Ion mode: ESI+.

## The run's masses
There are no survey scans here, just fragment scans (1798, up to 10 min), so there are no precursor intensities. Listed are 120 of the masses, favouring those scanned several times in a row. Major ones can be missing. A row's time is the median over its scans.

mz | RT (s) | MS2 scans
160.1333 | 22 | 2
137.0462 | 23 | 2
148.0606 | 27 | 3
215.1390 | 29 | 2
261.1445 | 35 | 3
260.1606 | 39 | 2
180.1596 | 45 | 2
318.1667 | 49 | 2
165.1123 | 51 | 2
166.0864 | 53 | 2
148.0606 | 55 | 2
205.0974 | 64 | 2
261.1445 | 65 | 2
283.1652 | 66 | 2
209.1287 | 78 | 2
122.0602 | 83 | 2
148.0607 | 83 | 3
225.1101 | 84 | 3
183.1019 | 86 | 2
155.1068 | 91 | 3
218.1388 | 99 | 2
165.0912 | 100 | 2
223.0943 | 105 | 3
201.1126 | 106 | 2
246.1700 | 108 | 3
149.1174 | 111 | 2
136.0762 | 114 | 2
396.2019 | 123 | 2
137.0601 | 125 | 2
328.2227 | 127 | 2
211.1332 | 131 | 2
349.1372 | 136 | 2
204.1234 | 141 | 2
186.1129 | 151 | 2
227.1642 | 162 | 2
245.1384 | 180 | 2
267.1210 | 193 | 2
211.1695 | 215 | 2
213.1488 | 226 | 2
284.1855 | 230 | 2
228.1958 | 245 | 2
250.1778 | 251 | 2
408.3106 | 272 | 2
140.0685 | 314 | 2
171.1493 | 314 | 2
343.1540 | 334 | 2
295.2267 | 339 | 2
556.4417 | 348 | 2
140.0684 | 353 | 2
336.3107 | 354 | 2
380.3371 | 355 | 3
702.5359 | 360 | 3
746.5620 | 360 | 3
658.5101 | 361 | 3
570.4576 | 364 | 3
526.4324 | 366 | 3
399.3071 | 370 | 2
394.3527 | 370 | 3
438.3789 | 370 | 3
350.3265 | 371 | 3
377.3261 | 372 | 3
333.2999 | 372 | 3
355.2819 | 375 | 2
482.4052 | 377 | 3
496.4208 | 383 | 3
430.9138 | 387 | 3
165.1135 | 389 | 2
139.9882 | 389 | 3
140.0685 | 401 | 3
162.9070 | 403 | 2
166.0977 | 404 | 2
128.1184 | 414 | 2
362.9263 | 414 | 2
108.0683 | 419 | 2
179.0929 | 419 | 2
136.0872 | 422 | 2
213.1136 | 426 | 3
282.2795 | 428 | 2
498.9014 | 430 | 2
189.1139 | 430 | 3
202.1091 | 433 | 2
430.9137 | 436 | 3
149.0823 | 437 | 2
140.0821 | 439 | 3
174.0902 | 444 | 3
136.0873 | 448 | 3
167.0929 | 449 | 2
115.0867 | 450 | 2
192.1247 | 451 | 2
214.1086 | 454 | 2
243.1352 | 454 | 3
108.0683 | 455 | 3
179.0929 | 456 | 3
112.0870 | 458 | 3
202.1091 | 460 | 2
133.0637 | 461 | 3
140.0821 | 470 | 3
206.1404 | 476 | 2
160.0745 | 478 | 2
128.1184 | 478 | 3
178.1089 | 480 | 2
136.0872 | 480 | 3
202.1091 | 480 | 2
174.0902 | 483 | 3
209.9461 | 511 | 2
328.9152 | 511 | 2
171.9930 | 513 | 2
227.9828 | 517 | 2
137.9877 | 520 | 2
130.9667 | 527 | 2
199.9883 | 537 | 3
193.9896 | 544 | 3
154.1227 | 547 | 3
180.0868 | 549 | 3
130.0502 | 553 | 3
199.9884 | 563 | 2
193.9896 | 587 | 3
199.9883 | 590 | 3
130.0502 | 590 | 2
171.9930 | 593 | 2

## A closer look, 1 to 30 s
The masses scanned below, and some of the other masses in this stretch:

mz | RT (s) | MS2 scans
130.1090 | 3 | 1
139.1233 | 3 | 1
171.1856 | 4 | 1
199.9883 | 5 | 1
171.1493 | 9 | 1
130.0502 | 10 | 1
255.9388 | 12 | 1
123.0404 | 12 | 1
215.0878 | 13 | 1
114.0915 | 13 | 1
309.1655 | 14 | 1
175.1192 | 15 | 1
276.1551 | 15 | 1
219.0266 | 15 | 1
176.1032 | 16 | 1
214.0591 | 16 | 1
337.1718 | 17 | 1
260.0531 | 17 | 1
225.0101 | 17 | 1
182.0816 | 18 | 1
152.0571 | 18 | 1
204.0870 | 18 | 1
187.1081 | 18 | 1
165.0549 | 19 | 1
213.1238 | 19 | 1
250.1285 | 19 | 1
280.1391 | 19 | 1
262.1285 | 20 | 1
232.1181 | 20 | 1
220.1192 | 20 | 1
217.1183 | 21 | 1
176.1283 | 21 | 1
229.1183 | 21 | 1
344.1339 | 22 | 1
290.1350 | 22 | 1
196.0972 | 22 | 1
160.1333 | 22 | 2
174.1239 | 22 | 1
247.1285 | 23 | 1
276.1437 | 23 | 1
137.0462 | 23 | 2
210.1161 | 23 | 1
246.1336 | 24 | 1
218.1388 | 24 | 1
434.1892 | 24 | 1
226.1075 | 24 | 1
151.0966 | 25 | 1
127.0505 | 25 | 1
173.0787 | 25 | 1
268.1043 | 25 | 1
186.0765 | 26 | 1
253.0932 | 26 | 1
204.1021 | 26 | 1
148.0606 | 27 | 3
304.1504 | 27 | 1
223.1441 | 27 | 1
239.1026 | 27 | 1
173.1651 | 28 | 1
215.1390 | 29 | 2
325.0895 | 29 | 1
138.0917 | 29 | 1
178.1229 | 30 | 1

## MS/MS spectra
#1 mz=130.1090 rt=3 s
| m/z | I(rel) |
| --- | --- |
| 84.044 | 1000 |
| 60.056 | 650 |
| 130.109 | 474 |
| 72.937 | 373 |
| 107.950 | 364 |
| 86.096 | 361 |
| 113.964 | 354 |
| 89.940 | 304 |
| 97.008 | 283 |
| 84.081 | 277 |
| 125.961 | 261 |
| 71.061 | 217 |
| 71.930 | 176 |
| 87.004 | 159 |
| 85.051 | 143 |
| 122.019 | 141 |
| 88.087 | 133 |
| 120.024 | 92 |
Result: C4H12N5+; most likely C4H11N5 as [M+H]+. No structure assigned. Some main peaks are unassigned, so the spectrum may be mixed.

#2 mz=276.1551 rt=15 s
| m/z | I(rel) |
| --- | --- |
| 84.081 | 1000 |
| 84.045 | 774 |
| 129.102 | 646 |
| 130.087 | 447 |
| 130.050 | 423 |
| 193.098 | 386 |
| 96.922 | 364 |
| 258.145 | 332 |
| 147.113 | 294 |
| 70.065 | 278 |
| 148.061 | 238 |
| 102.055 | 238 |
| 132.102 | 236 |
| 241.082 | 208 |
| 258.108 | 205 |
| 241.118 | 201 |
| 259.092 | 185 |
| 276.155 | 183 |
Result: C11H22N3O5+; most likely C11H21N3O5 as [M+H]+. No structure assigned. Confidence 0.93. Class: Carboxylic acids and derivatives.
Peak formulas, by exact mass:
70.065: C4H8N+
84.045: C4H6NO+
84.081: C5H10N+
102.055: C4H8NO2+
129.102: C6H13N2O+
130.050: C5H8NO3+
130.087: C6H12NO2+
132.102: C6H14NO2+
147.113: C6H15N2O2+
148.061: C5H10NO4+
193.098: C10H13N2O2+
241.118: C11H17N2O4+ loss of H2O + NH3
258.145: C11H20N3O4+ loss of H2O
276.155: C11H22N3O5+ precursor
Chance of each structure for C11H21N3O5 [M+H]+:
gamma-Glutamyllysine, NCCCCC(NC(=O)CCC(N)C(=O)O)C(=O)O 0.21
lysylglutamic acid, NCCCCC(N)C(=O)NC(CCC(=O)O)C(=O)O 0.15
H-Glu-Lys-OH, NCCCCC(NC(=O)C(N)CCC(=O)O)C(=O)O 0.08
none of these 0.56

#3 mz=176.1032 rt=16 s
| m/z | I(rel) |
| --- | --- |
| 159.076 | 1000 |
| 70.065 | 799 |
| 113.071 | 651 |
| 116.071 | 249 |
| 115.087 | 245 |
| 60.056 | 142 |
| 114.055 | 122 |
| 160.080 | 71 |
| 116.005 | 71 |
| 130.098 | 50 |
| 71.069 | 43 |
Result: Level 2: Citrulline | C6H13N3O3 | [M+H]+ | NC(=O)NCCCC(N)C(=O)O. Compound class: Carboxylic acids and derivatives.
Peak formulas, by exact mass:
70.065: C4H8N+
113.071: C5H9N2O+ loss of CH5NO2
114.055: C5H8NO2+ loss of CH6N2O
115.087: C5H11N2O+ loss of CH3NO2
116.071: C5H10NO2+ (*CCCC(N)C(=O)O)
130.098: C5H12N3O+ loss of CH2O2
159.076: C6H11N2O3+ loss of NH3

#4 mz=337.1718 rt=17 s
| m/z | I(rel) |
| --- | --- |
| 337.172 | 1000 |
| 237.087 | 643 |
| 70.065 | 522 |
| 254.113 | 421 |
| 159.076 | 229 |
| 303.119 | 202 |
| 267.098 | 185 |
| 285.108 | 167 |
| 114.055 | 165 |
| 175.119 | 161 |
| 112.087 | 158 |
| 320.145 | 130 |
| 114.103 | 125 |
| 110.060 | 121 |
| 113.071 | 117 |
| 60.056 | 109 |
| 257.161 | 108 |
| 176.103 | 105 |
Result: C12H25N4O7+; most likely C12H24N4O7 as [M+H]+. No structure assigned. Confidence 0.97.
Peak formulas, by exact mass:
70.065: C4H8N+
110.060: C6H8NO+
112.087: C5H10N3+
113.071: C5H9N2O+
114.055: C5H8NO2+
114.103: C5H12N3+
159.076: C6H11N2O3+
175.119: C6H15N4O2+
176.103: C6H14N3O3+
237.087: C11H13N2O4+
254.113: C11H16N3O4+
257.161: C11H21N4O3+ loss of CH4O4
320.145: C12H22N3O7+ loss of NH3
337.172: C12H25N4O7+ precursor

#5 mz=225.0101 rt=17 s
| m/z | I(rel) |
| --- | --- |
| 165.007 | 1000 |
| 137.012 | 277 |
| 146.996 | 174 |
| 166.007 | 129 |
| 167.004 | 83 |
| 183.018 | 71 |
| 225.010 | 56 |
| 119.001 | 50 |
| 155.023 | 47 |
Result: C7H10KN2O2S+; most likely C7H10N2O2S as [M+K]+. No structure assigned. Confidence 0.99. Class: Benzene and substituted derivatives.
Peak formulas, by exact mass:
119.001: C4H4KN2+
137.012: C4H6KN2O+ loss of C3H4OS
146.996: C5H4KN2O+ loss of C2H6OS
155.023: C4H8KN2O2+ loss of C3H2S
165.007: C5H6KN2O2+ loss of C2H4S
167.004: C5H8KN2S+ loss of C2H2O2
225.010: C7H10KN2O2S+ precursor
Chance of each structure for C7H10N2O2S [M+K]+:
Mafenide, NCc1ccc(S(N)(=O)=O)cc1 0.33
5-ethyl-5-methyl-2-sulfanylidene-1,3-diazinane-4,6-dione, CCC1(C)C(=O)NC(=S)NC1=O 0.03
none of these 0.64

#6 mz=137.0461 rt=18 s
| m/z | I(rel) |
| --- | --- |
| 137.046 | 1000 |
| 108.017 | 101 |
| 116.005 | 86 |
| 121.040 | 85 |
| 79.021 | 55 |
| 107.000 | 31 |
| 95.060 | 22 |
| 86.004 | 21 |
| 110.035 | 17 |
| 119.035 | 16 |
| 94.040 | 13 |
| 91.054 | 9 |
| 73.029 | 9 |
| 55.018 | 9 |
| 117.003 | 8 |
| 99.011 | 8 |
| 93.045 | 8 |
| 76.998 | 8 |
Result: C5H5N4O+; most likely C5H4N4O as [M+H]+. No structure assigned.

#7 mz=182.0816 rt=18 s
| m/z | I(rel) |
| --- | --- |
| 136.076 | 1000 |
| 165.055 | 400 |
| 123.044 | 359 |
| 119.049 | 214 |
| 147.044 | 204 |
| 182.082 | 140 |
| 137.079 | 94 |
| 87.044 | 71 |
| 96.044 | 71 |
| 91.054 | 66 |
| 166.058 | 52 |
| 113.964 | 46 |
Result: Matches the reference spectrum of Tyrosine. Formula C9H11NO3, ion [M+H]+, structure OC(=O)C(N)Cc1ccc(O)cc1. Compound class: Organic acids and derivatives / Carboxylic acids and derivatives.
Peak formulas, by exact mass:
91.054: C7H7+ loss of C2H5NO3
119.049: C8H7O+ loss of CH5NO2
123.044: C7H7O2+ loss of C2H5NO
136.076: C8H10NO+ loss of CH2O2
147.044: C9H7O2+ loss of H2O + NH3
165.055: C9H9O3+ loss of NH3
182.082: C9H12NO3+ precursor

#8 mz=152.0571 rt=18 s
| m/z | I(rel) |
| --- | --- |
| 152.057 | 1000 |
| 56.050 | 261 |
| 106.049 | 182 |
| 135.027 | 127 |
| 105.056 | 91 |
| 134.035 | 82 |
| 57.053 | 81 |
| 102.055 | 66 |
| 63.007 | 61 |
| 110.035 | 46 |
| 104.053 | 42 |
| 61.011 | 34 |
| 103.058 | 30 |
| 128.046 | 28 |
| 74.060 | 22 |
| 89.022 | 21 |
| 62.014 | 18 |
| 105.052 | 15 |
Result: Ion formula C5H6N5O+; adduct and structure open.

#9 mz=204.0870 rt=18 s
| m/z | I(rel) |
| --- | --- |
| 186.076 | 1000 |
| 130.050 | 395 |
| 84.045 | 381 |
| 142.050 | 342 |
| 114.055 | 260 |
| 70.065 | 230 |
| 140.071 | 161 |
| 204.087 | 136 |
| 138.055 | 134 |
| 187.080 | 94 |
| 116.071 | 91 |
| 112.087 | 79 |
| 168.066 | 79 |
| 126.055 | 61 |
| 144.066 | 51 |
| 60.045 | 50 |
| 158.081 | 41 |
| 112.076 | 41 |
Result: C8H14NO5+; most likely C8H13NO5 as [M+H]+. No structure assigned. Confidence 0.85. Class: Carboxylic acids and derivatives.
Peak formulas, by exact mass:
60.045: C2H6NO+
70.065: C4H8N+
84.045: C4H6NO+
112.076: C6H10NO+ loss of C2H4O4
114.055: C5H8NO2+ loss of C3H6O3
116.071: C5H10NO2+ loss of C3H4O3
126.055: C6H8NO2+ loss of C2H6O3
130.050: C5H8NO3+ loss of C3H6O2
138.055: C7H8NO2+
140.071: C7H10NO2+ loss of CH2O2 + H2O
142.050: C6H8NO3+ loss of C2H6O2
144.066: C6H10NO3+ loss of C2H4O2
158.081: C7H12NO3+ loss of CH2O2
168.066: C8H10NO3+ loss of 2 H2O
186.076: C8H12NO4+ loss of H2O
204.087: C8H14NO5+ precursor

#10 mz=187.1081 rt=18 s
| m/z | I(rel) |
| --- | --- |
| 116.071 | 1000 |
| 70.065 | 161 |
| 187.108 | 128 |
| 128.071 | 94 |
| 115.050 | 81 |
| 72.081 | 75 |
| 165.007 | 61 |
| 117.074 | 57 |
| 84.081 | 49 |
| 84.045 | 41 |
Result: C8H15N2O3+; most likely C8H14N2O3 as [M+H]+. No structure assigned. Confidence 0.98. Class: Carboxylic acids and derivatives.
Peak formulas, by exact mass:
70.065: C4H8N+
72.081: C4H10N+
84.045: C4H6NO+
84.081: C5H10N+
115.050: C4H7N2O2+ loss of C4H8O
116.071: C5H10NO2+ loss of C3H5NO
128.071: C6H10NO2+ loss of C2H5NO
187.108: C8H15N2O3+ precursor
Chance of each structure for C8H14N2O3 [M+H]+:
Alanyl-proline, CC(N)C(=O)N1CCCC1C(=O)O 0.47
1-[2-(methylamino)acetyl]pyrrolidine-2-carboxylic acid, CNCC(=O)N1CCCC1C(=O)O 0.04
none of these 0.49

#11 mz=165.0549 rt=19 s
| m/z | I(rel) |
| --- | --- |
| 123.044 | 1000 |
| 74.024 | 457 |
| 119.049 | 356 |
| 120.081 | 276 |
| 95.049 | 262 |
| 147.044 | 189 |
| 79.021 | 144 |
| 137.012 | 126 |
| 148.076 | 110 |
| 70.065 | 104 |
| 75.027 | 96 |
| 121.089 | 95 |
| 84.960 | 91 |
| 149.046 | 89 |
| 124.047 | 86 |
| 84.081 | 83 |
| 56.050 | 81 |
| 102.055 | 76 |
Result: Comes out with scan 7, and the two masses fit one molecule, C9H11NO3, as [M+H]+ there and [M+H-NH3]+ here. From this scan alone: Mass differences fit H2O to 147.044, C2H2O to 123.044, CH2O2 to 119.049. Low-mass fragments fit 123.044 C7H7O2+, 102.055 C4H8NO2+, 95.049 C6H7O+, 56.050 C3H6N+.

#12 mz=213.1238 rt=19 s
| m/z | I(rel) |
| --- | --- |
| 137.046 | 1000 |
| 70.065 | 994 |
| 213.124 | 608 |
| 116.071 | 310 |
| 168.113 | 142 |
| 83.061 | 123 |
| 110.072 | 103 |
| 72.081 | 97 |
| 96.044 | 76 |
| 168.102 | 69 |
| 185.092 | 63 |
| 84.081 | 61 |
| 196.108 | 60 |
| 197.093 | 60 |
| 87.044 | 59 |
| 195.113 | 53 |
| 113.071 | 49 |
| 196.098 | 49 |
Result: Tentative composition C10H17N2O3+. Confidence 0.60. Class: Carboxylic acids and derivatives.
Peak formulas, by exact mass:
70.065: C4H8N+
72.081: C4H10N+
83.061: C4H7N2+
84.081: C5H10N+
87.044: C4H7O2+
96.044: C5H6NO+
113.071: C5H9N2O+
116.071: C5H10NO2+ loss of C5H7NO
168.102: C9H14NO2+ loss of CH3NO
185.092: C8H13N2O3+ loss of C2H4
195.113: C10H15N2O2+ loss of H2O
197.093: C9H13N2O3+ loss of CH4
213.124: C10H17N2O3+ precursor

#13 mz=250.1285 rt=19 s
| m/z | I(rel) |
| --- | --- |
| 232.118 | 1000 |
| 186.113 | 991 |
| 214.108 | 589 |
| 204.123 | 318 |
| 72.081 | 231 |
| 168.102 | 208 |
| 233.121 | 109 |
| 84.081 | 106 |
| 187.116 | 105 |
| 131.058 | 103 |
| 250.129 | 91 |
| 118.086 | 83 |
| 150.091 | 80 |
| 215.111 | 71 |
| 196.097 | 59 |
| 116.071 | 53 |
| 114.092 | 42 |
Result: C10H20NO6+; most likely C10H19NO6 as [M+H]+. No structure assigned. Confidence 0.99. Class: Carboxylic acids and derivatives.
Peak formulas, by exact mass:
72.081: C4H10N+
84.081: C5H10N+
114.092: C6H12NO+
116.071: C5H10NO2+
118.086: C5H12NO2+
150.091: C9H12NO+
168.102: C9H14NO2+
186.113: C9H16NO3+ loss of CH2O2 + H2O
196.097: C10H14NO3+ loss of 3 H2O
204.123: C9H18NO4+ loss of CH2O2
214.108: C10H16NO4+ loss of 2 H2O
232.118: C10H18NO5+ loss of H2O
250.129: C10H20NO6+ precursor
Chance of each structure for C10H19NO6 [M+H]+:
CC(C)C(NCC1(O)OCC(O)C1O)C(=O)O (in silico) 0.14
CC(C)C(NCC(=O)C(O)C(O)CO)C(=O)O 0.13
O=C(O)CCCCNCC1(O)OCC(O)C1O 0.04
none of these 0.69

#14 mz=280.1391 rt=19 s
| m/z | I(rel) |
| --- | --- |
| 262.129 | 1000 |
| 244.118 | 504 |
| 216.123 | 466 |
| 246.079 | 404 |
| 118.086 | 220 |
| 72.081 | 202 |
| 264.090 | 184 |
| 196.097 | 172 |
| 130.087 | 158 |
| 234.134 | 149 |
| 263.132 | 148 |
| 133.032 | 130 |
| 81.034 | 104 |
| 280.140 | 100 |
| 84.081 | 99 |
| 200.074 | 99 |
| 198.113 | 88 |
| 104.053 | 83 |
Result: C11H22NO7+; most likely C11H21NO7 as [M+H]+. No structure assigned. Confidence 0.98. Class: Carboxylic acids and derivatives.
Peak formulas, by exact mass:
72.081: C4H10N+
81.034: C5H5O+
84.081: C5H10N+
118.086: C5H12NO2+
130.087: C6H12NO2+
196.097: C10H14NO3+
198.113: C10H16NO3+
216.123: C10H18NO4+ loss of CH2O2 + H2O
234.134: C10H20NO5+ loss of CH2O2
244.118: C11H18NO5+ loss of 2 H2O
262.129: C11H20NO6+ loss of H2O
280.140: C11H22NO7+ precursor
Chance of each structure for C11H21NO7 [M+H]+:
N-(1-Deoxy-1-fructosyl)valine, CC(C)C(NCC1(O)OC(CO)C(O)C1O)C(=O)O 0.11
CC(C)C(NCC(=O)C(O)C(O)C(O)CO)C(=O)O 0.08
N-(1-deoxy-fructopyranos-1-yl)-valine betaine, CC(C)C(NCC1(O)OCC(O)C(O)C1O)C(=O)O 0.05
none of these 0.76

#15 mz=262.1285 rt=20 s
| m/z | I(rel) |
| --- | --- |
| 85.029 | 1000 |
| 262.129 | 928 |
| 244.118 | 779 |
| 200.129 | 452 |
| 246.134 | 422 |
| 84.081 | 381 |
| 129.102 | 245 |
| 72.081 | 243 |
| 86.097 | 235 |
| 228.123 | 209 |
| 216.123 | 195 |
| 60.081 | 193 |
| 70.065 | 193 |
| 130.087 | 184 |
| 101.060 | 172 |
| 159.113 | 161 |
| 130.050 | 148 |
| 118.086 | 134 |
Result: Comes out with scan 14, and the two masses fit one molecule, C11H21NO7, as [M+H]+ there and [M+H-H2O]+ here. Going by this scan only: [M+H]+ of CAR 4:1;O2, C11H19NO6 (rule-based lipid annotation). The places of the oxygens and of any double bond are not determined.
Peak formulas, by exact mass:
60.081: C3H10N+
70.065: C4H8N+
72.081: C4H10N+
84.081: C5H10N+
85.029: C4H5O2+
86.097: C5H12N+
101.060: C5H9O2+
118.086: C5H12NO2+
130.050: C5H8NO3+
130.087: C6H12NO2+
200.129: C10H18NO3+ loss of CH2O3
216.123: C10H18NO4+ loss of CH2O2
244.118: C11H18NO5+ loss of H2O
262.129: C11H20NO6+ precursor

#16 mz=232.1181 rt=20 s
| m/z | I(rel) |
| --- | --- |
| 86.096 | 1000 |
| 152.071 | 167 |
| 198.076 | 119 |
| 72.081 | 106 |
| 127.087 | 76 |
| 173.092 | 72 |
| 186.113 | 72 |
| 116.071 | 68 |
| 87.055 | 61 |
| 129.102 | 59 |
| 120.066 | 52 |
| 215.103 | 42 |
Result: Appears at about the same time as scan 13, and the two masses fit one molecule, C10H19NO6, as [M+H]+ there and [M+H-H2O]+ here. The ion is then C10H18NO5+.
Peak formulas, by exact mass:
72.081: C4H10N+
86.096: C5H12N+
116.071: C5H10NO2+
120.066: C4H10NO3+
152.071: C8H10NO2+
186.113: C9H16NO3+ loss of CH2O2
198.076: C9H12NO4+

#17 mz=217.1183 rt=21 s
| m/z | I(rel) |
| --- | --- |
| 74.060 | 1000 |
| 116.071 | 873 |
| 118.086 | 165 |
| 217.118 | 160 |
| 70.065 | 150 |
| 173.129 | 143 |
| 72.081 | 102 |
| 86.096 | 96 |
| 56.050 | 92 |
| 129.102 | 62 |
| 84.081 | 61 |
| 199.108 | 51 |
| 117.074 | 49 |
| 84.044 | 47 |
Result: C9H16N2O4, seen as [M+H]+. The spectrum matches H-thr-pro-oh, CC(O)C(N)C(=O)N1CCCC1C(=O)O (MSI level 2). Belongs to Organic acids and derivatives / Carboxylic acids and derivatives.
Peak formulas, by exact mass:
56.050: C3H6N+
70.065: C4H8N+ pyrrolinium (proline/pyrrolidine immonium)
72.081: C4H10N+
74.060: C3H8NO+
84.044: C4H6NO+
84.081: C5H10N+
86.096: C5H12N+
116.071: C5H10NO2+ (*N1CCCC1C(=O)O)
129.102: C6H13N2O+ loss of C3H4O3
199.108: C9H15N2O3+ loss of H2O
217.118: C9H17N2O4+ precursor

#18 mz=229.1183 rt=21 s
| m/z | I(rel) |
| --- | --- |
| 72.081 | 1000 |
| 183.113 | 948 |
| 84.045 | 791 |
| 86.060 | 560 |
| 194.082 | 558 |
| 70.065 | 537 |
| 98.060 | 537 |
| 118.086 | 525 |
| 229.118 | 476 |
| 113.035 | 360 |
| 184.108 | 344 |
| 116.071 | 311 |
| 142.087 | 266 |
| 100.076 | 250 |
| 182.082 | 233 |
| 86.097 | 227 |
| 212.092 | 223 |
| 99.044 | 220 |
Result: Ion formula C10H17N2O4+; adduct and structure open. Confidence 1.00. Class: Carboxylic acids and derivatives.
Peak formulas, by exact mass:
70.065: C4H8N+
72.081: C4H10N+
84.045: C4H6NO+
86.060: C4H8NO+
86.097: C5H12N+
98.060: C5H8NO+
99.044: C5H7O2+
100.076: C5H10NO+
113.035: C4H5N2O2+
116.071: C5H10NO2+
118.086: C5H12NO2+
142.087: C7H12NO2+ loss of C3H5NO2
182.082: C9H12NO3+ loss of CH5NO
183.113: C9H15N2O2+ loss of CH2O2
194.082: C10H12NO3+ loss of H2O + NH3
212.092: C10H14NO4+ loss of NH3
229.118: C10H17N2O4+ precursor

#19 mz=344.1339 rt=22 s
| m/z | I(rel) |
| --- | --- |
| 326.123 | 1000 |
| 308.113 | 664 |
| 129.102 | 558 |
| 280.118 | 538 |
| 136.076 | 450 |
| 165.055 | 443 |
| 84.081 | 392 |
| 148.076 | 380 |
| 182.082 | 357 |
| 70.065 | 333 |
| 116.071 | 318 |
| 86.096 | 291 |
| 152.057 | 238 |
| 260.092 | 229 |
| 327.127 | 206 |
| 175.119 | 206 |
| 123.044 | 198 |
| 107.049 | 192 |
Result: Likely N-Fructosyl tyrosine, O=C(O)C(Cc1ccc(O)cc1)NCC1(O)OC(CO)C(O)C1O or a close isomer (C15H21NO8, [M+H]+). Confidence 0.79. Class: Carboxylic acids and derivatives.
Peak formulas, by exact mass:
70.065: C4H8N+
84.081: C5H10N+
86.096: C5H12N+
107.049: C7H7O+
116.071: C5H10NO2+
123.044: C7H7O2+
136.076: C8H10NO+
148.076: C9H10NO+
165.055: C9H9O3+
182.082: C9H12NO3+
260.092: C14H14NO4+
280.118: C14H18NO5+ loss of CH2O2 + H2O
308.113: C15H18NO6+ loss of 2 H2O
326.123: C15H20NO7+ loss of H2O
Chance of each structure for C15H21NO8 [M+H]+:
N-Fructosyl tyrosine, O=C(O)C(Cc1ccc(O)cc1)NCC1(O)OC(CO)C(O)C1O 0.35
N-(1-deoxy-fructopyranos-1-yl)-tyrosine betaine, O=C(O)C(Cc1ccc(O)cc1)NCC1(O)OCC(O)C(O)C1O 0.16
O=C(O)C(Cc1ccc(O)cc1)NCC(=O)C(O)C(O)C(O)CO 0.16
O=C(O)C(Cc1ccc(O)cc1)NC1(CO)OC(CO)C(O)C1O 0.03
none of these 0.30

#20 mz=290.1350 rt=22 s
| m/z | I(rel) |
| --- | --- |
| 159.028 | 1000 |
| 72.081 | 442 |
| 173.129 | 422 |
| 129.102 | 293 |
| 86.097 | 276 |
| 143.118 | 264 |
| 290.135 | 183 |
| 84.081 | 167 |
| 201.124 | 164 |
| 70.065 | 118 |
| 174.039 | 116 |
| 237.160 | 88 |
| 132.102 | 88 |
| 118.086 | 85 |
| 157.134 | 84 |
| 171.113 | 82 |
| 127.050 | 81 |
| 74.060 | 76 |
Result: C11H20N3O6+; most likely C11H19N3O6 as [M+H]+. No structure assigned. Confidence 0.78.
Peak formulas, by exact mass:
70.065: C4H8N+
72.081: C4H10N+
74.060: C3H8NO+
84.081: C5H10N+
86.097: C5H12N+
118.086: C5H12NO2+
127.050: C5H7N2O2+
129.102: C6H13N2O+
132.102: C6H14NO2+
143.118: C7H15N2O+
157.134: C8H17N2O+
159.028: C4H5N3O4+•
171.113: C8H15N2O2+
173.129: C8H17N2O2+
174.039: C6H8NO5+
201.124: C9H17N2O3+ loss of C2H3NO3
290.135: C11H20N3O6+ precursor

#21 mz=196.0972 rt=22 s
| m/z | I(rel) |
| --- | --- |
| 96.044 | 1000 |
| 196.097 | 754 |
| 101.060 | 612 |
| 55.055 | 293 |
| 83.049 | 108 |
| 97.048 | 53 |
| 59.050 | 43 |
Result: Ion formula C10H14NO3+; adduct and structure open. Confidence 0.99.
Peak formulas, by exact mass:
55.055: C4H7+
59.050: C3H7O+
83.049: C5H7O+
96.044: C5H6NO+
101.060: C5H9O2+ loss of C5H5NO
196.097: C10H14NO3+ precursor
Chance of each structure for C10H13NO3 [M+H]+:
5-(4-oxo-1-pyridinyl)pentanoic acid, O=C(O)CCCCn1ccc(=O)cc1 0.14
O=C([O-])CCCC[n+]1cccc(O)c1 (in silico) 0.03
none of these 0.83

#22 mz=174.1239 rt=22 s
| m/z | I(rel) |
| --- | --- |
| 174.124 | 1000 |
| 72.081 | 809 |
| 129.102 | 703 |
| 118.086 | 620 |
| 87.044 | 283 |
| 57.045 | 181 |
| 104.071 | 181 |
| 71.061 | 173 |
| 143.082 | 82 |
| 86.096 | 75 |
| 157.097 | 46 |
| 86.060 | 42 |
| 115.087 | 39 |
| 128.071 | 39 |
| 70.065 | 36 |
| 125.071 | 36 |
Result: C7H16N3O2+; most likely C7H15N3O2 as [M+H]+. No structure assigned. Confidence 0.81. Class: Carboxylic acids and derivatives.
Peak formulas, by exact mass:
57.045: C2H5N2+
70.065: C4H8N+
71.061: C3H7N2+
72.081: C4H10N+
86.060: C4H8NO+ loss of C3H8N2O
86.096: C5H12N+ loss of C2H4N2O2
87.044: C4H7O2+ loss of C3H9N3
104.071: C4H10NO2+ loss of C3H6N2
115.087: C5H11N2O+ loss of C2H5NO
118.086: C5H12NO2+ loss of C2H4N2
125.071: C6H9N2O+
128.071: C6H10NO2+ loss of CH6N2
129.102: C6H13N2O+ loss of CH3NO
143.082: C6H11N2O2+ loss of CH5N
157.097: C7H13N2O2+ loss of NH3
174.124: C7H16N3O2+ precursor
Chance of each structure for C7H15N3O2 [M+H]+:
CN=C(N)NC(C(=O)O)C(C)C (in silico) 0.05
CN=C(NC)NCCCC(=O)O (in silico) 0.04
NIO, CC(=N)NCCCC(N)C(=O)O 0.04
none of these 0.87

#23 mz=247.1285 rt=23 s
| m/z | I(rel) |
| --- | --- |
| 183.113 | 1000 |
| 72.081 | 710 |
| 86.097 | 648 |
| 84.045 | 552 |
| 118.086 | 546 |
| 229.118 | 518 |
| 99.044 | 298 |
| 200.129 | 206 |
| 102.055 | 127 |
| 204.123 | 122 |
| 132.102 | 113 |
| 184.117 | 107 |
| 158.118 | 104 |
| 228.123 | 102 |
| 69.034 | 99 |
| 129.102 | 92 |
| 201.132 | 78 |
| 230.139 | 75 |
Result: C10H19N2O5+; most likely C10H18N2O5 as [M+H]+. No structure assigned. Confidence 1.00. Class: Carboxylic acids and derivatives.
Peak formulas, by exact mass:
69.034: C4H5O+
72.081: C4H10N+
84.045: C4H6NO+
86.097: C5H12N+
99.044: C5H7O2+
102.055: C4H8NO2+
118.086: C5H12NO2+
129.102: C6H13N2O+
132.102: C6H14NO2+
158.118: C8H16NO2+ loss of C2H3NO3
183.113: C9H15N2O2+ loss of CH2O2 + H2O
204.123: C9H18NO4+ loss of HNCO
229.118: C10H17N2O4+ loss of H2O
Chance of each structure for C10H18N2O5 [M+H]+:
H-glu-val-oh, CC(C)C(NC(=O)C(N)CCC(=O)O)C(=O)O 0.49
gamma-glutamylvaline, CC(C)C(NC(=O)CCC(N)C(=O)O)C(=O)O 0.09
none of these 0.42

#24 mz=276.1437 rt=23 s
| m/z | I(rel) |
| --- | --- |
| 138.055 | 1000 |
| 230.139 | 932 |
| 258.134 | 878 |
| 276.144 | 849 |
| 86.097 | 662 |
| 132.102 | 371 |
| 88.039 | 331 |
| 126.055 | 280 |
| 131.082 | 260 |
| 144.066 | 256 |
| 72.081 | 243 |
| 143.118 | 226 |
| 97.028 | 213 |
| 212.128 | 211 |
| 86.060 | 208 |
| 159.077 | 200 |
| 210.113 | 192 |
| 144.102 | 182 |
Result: Ion formula C12H22NO6+; adduct and structure open. This scan alone may not settle the call. Confidence 0.93.
Peak formulas, by exact mass:
72.081: C4H10N+
86.060: C4H8NO+
86.097: C5H12N+
88.039: C3H6NO2+
97.028: C5H5O2+
126.055: C6H8NO2+
132.102: C6H14NO2+
138.055: C7H8NO2+
144.066: C6H10NO3+
144.102: C7H14NO2+
210.113: C11H16NO3+
212.128: C11H18NO3+ loss of CH2O2 + H2O
230.139: C11H20NO4+ loss of CH2O2
258.134: C12H20NO5+ loss of H2O
276.144: C12H22NO6+ precursor

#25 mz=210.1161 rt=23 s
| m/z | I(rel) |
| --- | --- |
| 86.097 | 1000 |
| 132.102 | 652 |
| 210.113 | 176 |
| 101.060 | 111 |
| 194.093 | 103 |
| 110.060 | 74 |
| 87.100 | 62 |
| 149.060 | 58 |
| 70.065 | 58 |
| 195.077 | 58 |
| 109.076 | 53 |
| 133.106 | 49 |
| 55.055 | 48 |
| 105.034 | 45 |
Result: Ranked ion formulas (unconfirmed): C8H20NO3S+ 0.81. Top candidate: [M+H]+ of C8H19NO3S. If C8H20NO3S+: fragments: 132.102 C6H14NO2+, 110.060 C6H8NO+, 101.060 C5H9O2+, 86.097 C5H12N+, 70.065 C4H8N+, 55.055 C4H7+.

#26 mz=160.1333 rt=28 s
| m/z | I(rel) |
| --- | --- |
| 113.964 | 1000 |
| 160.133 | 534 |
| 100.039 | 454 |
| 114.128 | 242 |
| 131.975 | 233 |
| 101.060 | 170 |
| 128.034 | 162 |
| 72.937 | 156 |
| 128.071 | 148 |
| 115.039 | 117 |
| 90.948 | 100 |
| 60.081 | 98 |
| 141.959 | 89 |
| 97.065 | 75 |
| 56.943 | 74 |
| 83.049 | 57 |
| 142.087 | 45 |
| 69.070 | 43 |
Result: Tentative composition C8H18NO2+. Some main peaks are unassigned, so the spectrum may be mixed.

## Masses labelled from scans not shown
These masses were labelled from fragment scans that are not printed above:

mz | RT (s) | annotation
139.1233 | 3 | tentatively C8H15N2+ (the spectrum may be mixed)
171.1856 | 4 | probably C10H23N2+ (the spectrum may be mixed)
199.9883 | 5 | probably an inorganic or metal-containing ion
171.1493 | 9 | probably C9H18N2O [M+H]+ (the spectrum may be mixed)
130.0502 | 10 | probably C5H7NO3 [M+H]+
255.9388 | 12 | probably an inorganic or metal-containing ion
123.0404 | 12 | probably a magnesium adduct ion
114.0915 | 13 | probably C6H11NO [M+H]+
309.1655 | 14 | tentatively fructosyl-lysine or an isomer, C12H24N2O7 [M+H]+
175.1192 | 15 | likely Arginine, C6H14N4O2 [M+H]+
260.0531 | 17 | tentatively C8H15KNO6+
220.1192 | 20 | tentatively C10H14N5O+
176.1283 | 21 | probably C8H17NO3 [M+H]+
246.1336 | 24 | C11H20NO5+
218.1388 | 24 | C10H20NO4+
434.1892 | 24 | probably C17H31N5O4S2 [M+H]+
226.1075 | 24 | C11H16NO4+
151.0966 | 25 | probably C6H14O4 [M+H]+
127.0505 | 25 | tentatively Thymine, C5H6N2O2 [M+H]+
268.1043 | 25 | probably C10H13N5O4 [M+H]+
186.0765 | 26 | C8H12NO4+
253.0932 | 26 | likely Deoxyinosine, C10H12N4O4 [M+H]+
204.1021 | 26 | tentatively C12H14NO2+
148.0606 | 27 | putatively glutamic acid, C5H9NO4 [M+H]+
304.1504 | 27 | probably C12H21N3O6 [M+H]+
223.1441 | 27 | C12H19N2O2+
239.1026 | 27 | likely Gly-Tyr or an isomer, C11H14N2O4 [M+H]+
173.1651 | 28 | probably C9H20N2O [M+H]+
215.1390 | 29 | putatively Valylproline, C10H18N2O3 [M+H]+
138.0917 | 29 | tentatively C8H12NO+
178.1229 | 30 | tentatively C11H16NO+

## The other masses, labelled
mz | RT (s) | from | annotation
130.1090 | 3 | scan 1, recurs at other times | probably C4H11N5 [M+H]+ (the spectrum may be mixed) (perhaps background, or a peak's tail)
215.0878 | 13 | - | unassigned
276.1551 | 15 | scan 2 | probably C11H21N3O5 [M+H]+
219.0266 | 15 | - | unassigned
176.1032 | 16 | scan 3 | putatively Citrulline, C6H13N3O3 [M+H]+
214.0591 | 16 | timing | probably [M+K]+ of the molecule that gives 176.1032 (putatively Citrulline)
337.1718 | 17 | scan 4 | probably C12H24N4O7 [M+H]+
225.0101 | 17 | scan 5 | probably C7H10N2O2S [M+K]+
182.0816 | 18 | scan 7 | putatively Tyrosine, C9H11NO3 [M+H]+
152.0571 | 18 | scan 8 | probably C5H6N5O+
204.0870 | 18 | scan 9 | probably C8H13NO5 [M+H]+
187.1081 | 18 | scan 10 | probably C8H14N2O3 [M+H]+
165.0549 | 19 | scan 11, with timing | probably [M+H-NH3]+ of the molecule that gives 182.0816 (putatively Tyrosine)
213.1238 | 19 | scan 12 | tentatively C10H17N2O3+
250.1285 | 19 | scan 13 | probably C10H19NO6 [M+H]+
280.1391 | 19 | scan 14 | probably C11H21NO7 [M+H]+
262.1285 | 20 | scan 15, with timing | CAR 4:1;O2, C11H19NO6 [M+H]+, though it may just be [M+H-H2O]+ of the molecule that gives 280.1391 (C11H21NO7)
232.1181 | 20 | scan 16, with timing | probably [M+H-H2O]+ of the molecule that gives 250.1285 (C10H19NO6)
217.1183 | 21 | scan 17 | putatively H-thr-pro-oh, C9H16N2O4 [M+H]+
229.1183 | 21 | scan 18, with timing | probably [M+H-H2O]+ of the molecule that gives 247.1285 (C10H18N2O5)
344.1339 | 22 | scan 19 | likely N-Fructosyl tyrosine or an isomer, C15H21NO8 [M+H]+
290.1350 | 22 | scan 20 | probably C11H19N3O6 [M+H]+
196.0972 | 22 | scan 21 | C10H14NO3+
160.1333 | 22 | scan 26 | tentatively C8H18NO2+ (the spectrum may be mixed)
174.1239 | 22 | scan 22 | probably C7H15N3O2 [M+H]+
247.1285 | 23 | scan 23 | probably C10H18N2O5 [M+H]+
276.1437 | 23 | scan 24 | probably C12H22NO6+
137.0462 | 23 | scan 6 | probably C5H4N4O [M+H]+
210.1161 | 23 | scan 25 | unassigned
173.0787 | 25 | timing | probably [M+Na]+ of the molecule that gives 151.0966 (C6H14O4)
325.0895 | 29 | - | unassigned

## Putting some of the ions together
- At 16 s, 2 masses probably come from one molecule, putatively Citrulline (C6H13N3O3): 176.1032 [M+H]+ and 214.0591 [M+K]+.
- At 18 s, 2 masses probably come from one molecule, putatively Tyrosine (C9H11NO3): 182.0816 [M+H]+ and 165.0549 [M+H-NH3]+.
- At 19 s, 2 masses probably come from one molecule, C10H19NO6: 250.1285 [M+H]+ and 232.1181 [M+H-H2O]+.
- At 23 s, 2 masses probably come from one molecule, C10H18N2O5: 247.1285 [M+H]+ and 229.1183 [M+H-H2O]+.
- At 25 s, 2 masses probably come from one molecule, C6H14O4: 151.0966 [M+H]+ and 173.0787 [M+Na]+.